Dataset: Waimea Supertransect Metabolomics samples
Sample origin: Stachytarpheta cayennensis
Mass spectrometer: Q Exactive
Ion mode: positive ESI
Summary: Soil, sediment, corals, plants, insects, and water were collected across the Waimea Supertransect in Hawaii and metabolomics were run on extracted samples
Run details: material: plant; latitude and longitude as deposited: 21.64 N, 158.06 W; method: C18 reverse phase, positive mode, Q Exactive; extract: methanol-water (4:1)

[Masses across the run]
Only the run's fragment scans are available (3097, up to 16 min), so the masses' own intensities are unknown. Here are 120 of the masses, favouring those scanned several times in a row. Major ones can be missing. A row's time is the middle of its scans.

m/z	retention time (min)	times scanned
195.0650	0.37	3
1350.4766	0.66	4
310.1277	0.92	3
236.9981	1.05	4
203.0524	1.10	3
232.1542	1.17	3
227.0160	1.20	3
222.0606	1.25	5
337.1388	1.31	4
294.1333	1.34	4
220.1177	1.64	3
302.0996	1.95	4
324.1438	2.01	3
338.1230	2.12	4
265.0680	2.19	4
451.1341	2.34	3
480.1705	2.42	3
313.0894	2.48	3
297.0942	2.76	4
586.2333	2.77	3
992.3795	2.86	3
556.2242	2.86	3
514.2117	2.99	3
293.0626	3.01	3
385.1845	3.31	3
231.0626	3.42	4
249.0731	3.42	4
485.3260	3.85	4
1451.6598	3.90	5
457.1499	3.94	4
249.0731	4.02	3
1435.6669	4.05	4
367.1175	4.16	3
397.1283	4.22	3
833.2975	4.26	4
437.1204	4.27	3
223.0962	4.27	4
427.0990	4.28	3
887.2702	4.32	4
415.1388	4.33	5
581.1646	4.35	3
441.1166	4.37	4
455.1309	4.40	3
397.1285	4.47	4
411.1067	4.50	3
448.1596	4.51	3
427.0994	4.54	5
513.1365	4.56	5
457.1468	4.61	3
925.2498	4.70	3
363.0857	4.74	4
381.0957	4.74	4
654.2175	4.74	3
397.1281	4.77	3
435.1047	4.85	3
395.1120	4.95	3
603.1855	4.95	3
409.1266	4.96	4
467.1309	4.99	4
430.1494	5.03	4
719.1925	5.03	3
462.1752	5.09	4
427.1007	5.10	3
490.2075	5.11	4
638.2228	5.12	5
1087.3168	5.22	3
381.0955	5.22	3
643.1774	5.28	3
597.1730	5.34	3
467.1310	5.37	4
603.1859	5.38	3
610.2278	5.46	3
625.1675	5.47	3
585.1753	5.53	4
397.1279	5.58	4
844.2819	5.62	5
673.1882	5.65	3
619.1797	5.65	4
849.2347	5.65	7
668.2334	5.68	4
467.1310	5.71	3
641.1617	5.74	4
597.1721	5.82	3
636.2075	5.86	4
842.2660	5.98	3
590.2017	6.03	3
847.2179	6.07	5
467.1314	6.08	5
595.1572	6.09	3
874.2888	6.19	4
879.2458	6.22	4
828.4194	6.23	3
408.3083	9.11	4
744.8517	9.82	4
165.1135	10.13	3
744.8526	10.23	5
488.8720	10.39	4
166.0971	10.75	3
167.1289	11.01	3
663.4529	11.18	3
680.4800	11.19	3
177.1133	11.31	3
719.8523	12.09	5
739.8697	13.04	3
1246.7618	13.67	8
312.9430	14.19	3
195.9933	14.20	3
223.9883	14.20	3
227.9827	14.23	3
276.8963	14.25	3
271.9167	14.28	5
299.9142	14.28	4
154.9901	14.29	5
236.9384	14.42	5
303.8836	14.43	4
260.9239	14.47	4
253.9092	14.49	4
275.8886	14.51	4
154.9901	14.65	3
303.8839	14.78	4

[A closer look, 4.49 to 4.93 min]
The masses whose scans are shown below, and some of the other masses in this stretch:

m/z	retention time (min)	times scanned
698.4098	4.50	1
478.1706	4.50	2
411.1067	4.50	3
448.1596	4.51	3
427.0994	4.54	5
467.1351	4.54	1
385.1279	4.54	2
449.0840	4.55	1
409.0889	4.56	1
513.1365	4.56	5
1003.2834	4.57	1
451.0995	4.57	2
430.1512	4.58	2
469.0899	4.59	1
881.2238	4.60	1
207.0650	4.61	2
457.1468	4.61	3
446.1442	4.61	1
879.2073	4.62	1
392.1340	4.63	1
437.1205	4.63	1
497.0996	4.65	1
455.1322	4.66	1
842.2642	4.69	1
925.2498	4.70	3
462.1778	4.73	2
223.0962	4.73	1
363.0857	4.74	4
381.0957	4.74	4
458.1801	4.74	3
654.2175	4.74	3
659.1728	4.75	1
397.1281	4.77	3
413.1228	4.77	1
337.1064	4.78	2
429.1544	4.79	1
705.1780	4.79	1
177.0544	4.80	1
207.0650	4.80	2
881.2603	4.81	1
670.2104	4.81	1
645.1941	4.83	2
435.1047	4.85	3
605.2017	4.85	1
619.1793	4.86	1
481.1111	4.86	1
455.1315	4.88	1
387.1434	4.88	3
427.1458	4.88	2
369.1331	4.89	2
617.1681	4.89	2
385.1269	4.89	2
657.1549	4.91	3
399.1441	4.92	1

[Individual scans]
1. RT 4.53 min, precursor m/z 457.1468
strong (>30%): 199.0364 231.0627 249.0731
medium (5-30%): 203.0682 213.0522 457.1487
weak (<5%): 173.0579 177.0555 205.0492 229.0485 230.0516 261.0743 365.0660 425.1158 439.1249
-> Ion C22H26NaO9+, likely [M+Na]+ of C22H26O9; structure open. Confidence 0.81.

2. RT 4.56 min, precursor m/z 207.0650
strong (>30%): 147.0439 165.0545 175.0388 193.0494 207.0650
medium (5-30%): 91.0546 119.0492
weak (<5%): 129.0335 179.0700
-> Ion formula C11H11O4+; adduct and structure open. Confidence 1.00.

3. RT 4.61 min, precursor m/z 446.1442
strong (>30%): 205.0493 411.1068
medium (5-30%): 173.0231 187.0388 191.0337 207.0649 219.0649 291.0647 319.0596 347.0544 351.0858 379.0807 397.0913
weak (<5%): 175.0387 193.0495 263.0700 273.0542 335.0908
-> Ion C22H24NO9+, likely [M+NH4]+ of C22H20O9; structure open. Confidence 0.98.

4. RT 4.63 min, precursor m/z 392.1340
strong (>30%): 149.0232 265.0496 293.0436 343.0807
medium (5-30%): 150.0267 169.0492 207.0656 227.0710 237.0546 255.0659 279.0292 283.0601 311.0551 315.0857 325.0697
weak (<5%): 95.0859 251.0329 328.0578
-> Tentative composition C19H22NO8+. Confidence 0.78.

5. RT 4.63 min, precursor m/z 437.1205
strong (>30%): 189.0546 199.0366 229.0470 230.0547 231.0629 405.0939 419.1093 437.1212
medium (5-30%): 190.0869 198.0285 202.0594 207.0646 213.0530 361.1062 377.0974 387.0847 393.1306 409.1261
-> Ion C22H22NaO8+, likely [M+Na]+ of C22H22O8; structure open. Confidence 0.91.

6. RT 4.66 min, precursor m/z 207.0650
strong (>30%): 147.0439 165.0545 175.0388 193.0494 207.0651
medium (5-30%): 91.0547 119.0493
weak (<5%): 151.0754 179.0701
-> Assigned product ions: 193.0494 C10H9O4+, 175.0388 C10H7O3+, 165.0545 C9H9O3+, 147.0439 C9H7O2+, 119.0493 C8H7O+, 91.0547 C7H7+. Ion formula C11H11O4+; adduct and structure open. Confidence 1.00.

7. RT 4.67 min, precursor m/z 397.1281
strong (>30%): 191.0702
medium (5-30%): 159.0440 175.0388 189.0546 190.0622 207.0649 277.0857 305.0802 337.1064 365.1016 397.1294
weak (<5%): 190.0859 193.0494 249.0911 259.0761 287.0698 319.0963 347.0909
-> Ion formula C22H21O7+; adduct and structure open. Confidence 0.97.

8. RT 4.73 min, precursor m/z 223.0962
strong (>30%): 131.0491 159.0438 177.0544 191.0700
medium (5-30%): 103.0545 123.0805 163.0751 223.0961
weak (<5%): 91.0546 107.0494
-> Peaks explained: 191.0700 C11H11O3+, 177.0544 C10H9O3+. Ion C12H15O4+, likely [M+H]+ of C12H14O4; structure open. Confidence 0.91.
Ranked candidates for C12H14O4 [M+H]+: dimethyl 2-benzylpropanedioate, COC(=O)C(Cc1ccccc1)C(=O)OC 6% | dimethyl 3,3a,6,6a-tetrahydropentalene-1,4-dicarboxylate, COC(=O)C1=CCC2C(C(=O)OC)=CCC12 4% | something else 90%

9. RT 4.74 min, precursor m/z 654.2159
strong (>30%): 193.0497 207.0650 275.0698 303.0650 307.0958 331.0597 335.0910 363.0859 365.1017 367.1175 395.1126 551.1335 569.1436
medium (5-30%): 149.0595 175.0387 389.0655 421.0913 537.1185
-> Ion C33H36NO13+, likely [M+NH4]+ of C33H32O13; structure open. Confidence 0.92.

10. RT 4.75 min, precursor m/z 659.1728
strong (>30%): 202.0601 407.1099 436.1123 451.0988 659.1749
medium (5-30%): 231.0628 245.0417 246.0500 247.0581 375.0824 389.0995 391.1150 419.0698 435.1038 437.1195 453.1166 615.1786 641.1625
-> Comes out with scan 9, and the two masses fit one molecule, C33H32O13, as [M+NH4]+ there and [M+Na]+ here. That would make the ion C33H32NaO13+.

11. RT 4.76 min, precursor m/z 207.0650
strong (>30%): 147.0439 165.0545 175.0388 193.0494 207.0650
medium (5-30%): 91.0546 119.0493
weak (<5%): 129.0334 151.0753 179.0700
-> Ion formula C11H11O4+; adduct and structure open. Confidence 1.00.

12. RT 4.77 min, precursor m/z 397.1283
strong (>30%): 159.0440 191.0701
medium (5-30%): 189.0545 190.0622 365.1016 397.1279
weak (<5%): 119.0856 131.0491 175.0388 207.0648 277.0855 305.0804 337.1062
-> Ion formula C22H21O7+; adduct and structure open. Confidence 0.99.

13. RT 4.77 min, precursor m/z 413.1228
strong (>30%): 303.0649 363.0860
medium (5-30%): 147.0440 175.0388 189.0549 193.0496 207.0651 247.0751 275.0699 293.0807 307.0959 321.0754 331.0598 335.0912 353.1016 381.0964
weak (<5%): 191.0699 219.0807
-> Ion formula C22H21O8+; adduct and structure open. Confidence 0.98.

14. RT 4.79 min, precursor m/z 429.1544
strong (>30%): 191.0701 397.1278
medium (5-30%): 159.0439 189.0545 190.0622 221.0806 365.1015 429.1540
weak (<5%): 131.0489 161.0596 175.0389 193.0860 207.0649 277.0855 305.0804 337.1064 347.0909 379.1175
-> Ion C23H25O8+, likely [M+H]+ of C23H24O8; structure open. Confidence 0.88.
Ranked candidates for C23H24O8 [M+H]+: COC(=O)C=Cc1ccc(OCOc2ccc(C=CC(=O)OC)cc2OC)c(OC)c1 18% | COC(=O)C=Cc1cc(OC)c2c(c1)C(C(=O)OC)C(c1ccc(OC)c(OC)c1)O2 7% | something else 75%

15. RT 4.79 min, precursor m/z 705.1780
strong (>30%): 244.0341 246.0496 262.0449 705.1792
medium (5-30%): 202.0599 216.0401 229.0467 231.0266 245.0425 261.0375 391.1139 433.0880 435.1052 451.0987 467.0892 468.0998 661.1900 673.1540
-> Losses from the precursor: CH4O to 673.1540, CO2 to 661.1900. Formula: undetermined. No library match.

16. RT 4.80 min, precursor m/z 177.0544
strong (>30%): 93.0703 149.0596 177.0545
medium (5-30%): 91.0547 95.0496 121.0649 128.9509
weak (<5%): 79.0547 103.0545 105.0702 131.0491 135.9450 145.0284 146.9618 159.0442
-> Ion formula C10H9O3+; adduct and structure open. Confidence 1.00.

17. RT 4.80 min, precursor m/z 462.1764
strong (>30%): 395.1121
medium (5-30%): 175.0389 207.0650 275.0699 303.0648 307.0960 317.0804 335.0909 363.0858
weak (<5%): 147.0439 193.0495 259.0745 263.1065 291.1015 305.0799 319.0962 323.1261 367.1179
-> Peaks explained: 395.1121 C22H19O7+, 363.0858 C21H15O6+, 335.0909 C20H15O5+, 317.0804 C20H13O4+, 207.0650 C11H11O4+, 175.0389 C10H7O3+. Ion C23H28NO9+, likely [M+NH4]+ of C23H24O9; structure open. Confidence 0.98.

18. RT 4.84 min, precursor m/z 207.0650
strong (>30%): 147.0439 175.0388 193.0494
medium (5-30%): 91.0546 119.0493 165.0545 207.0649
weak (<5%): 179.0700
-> Assigned ions: 193.0494 C10H9O4+, 175.0388 C10H7O3+, 165.0545 C9H9O3+, 147.0439 C9H7O2+, 119.0493 C8H7O+, 91.0546 C7H7+. Ion formula C11H11O4+; adduct and structure open. Confidence 1.00.

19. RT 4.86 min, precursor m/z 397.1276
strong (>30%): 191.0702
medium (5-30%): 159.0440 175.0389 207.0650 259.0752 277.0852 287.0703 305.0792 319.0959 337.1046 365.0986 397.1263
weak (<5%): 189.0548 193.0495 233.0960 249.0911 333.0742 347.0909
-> Ion formula C22H21O7+; adduct and structure open. Confidence 0.97.
Ranked candidates for C22H20O7 [M+H]+: Preussomerin YT2, COC1CCC23Oc4cccc5c4C(Oc4ccc(O)c1c42)(O3)C(OC)CC5=O 13% | COC(=O)C1=COC2OC3C(=Cc4ccc(C)c(OC)c4)C(=O)OC34C=CC1C24 3% | something else 84%

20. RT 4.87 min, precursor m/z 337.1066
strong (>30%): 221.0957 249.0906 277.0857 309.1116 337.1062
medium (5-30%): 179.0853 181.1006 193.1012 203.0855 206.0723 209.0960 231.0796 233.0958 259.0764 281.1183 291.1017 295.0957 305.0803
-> Assigned ions: 309.1116 C19H17O4+, 305.0803 C19H13O4+, 291.1017 C19H15O3+, 277.0857 C18H13O3+, 249.0906 C17H13O2+, 221.0957 C16H13O+. Tentative composition C20H17O5+. Confidence 0.66.

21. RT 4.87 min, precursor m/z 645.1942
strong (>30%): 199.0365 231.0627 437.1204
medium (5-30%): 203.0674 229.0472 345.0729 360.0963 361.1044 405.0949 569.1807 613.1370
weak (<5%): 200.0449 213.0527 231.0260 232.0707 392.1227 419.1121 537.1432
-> Ion C33H34NaO12+, likely [M+Na]+ of C33H34O12; structure open. Confidence 0.74.

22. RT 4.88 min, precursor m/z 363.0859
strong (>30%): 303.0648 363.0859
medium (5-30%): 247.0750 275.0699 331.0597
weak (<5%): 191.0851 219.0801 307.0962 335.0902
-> Losses from the precursor: CH4O to 331.0597, C2H4O2 to 303.0648. Tentative composition C21H15O6+. Confidence 0.81.

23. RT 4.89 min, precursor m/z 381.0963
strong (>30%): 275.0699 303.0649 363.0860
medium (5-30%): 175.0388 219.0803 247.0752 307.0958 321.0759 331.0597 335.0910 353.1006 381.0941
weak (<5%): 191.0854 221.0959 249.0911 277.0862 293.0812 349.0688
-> Fragment formulas: 363.0860 C21H15O6+, 331.0597 C20H11O5+, 303.0649 C19H11O4+, 275.0699 C18H11O3+. Tentative composition C21H17O7+. Confidence 0.66.

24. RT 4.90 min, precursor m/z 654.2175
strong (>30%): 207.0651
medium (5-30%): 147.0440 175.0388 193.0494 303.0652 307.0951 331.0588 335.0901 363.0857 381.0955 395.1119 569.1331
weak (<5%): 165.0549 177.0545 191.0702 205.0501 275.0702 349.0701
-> Fragments: 207.0651 C11H11O4+, 193.0494 C10H9O4+. Ion C33H36NO13+, likely [M+NH4]+ of C33H32O13; structure open. Confidence 0.89.

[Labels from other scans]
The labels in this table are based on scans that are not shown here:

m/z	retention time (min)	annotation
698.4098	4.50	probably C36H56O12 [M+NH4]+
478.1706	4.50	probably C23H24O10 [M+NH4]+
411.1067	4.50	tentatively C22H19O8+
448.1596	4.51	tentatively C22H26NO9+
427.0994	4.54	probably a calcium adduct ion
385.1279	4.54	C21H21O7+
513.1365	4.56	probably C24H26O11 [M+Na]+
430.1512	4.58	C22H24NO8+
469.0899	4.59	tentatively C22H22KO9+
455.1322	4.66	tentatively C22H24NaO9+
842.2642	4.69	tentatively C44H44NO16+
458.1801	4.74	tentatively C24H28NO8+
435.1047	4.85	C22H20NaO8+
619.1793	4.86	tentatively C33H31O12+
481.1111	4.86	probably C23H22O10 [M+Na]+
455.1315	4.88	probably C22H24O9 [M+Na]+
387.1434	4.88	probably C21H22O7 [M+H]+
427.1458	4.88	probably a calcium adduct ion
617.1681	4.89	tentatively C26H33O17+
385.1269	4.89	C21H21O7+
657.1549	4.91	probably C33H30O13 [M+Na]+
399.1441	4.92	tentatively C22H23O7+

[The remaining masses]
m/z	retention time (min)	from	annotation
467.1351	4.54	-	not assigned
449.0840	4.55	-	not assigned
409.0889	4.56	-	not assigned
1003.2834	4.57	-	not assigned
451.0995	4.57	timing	probably [M+Na]+ of the molecule that gives 446.1442 (C22H20O9)
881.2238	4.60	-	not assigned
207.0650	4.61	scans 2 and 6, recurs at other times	C11H11O4+ (perhaps background, or a peak's tail)
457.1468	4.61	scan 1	probably C22H26O9 [M+Na]+
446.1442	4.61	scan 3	probably C22H20O9 [M+NH4]+
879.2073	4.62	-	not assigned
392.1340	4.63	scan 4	tentatively C19H22NO8+
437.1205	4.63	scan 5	probably C22H22O8 [M+Na]+
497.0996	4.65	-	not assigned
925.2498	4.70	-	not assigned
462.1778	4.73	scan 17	probably C23H24O9 [M+NH4]+
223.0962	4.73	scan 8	probably C12H14O4 [M+H]+
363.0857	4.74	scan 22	tentatively C21H15O6+
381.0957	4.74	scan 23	tentatively C21H17O7+
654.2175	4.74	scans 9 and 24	probably C33H32O13 [M+NH4]+
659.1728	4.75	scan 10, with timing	probably [M+Na]+ of the molecule that gives 654.2175 (C33H32O13)
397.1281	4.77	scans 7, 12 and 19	C22H21O7+
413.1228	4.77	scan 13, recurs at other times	C22H21O8+ (perhaps background, or a peak's tail)
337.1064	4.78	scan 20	tentatively C20H17O5+
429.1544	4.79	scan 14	probably C23H24O8 [M+H]+
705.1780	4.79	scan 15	not assigned
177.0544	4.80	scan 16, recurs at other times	C10H9O3+ (perhaps background, or a peak's tail)
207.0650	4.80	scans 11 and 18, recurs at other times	C11H11O4+ (perhaps background, or a peak's tail)
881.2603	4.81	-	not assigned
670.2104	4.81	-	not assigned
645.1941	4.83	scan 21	probably C33H34O12 [M+Na]+
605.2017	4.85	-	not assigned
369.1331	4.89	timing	probably [M+H-H2O]+ of the molecule that gives 387.1434 (C21H22O7)

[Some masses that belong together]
- At 4.61 min, 2 masses probably come from one molecule, C22H20O9: 446.1442 [M+NH4]+ and 451.0995 [M+Na]+.
- At 4.74 min, 2 masses probably come from one molecule, C33H32O13: 654.2175 [M+NH4]+ and 659.1728 [M+Na]+.
- At 4.88 min, 2 masses probably come from one molecule, C21H22O7: 387.1434 [M+H]+ and 369.1331 [M+H-H2O]+.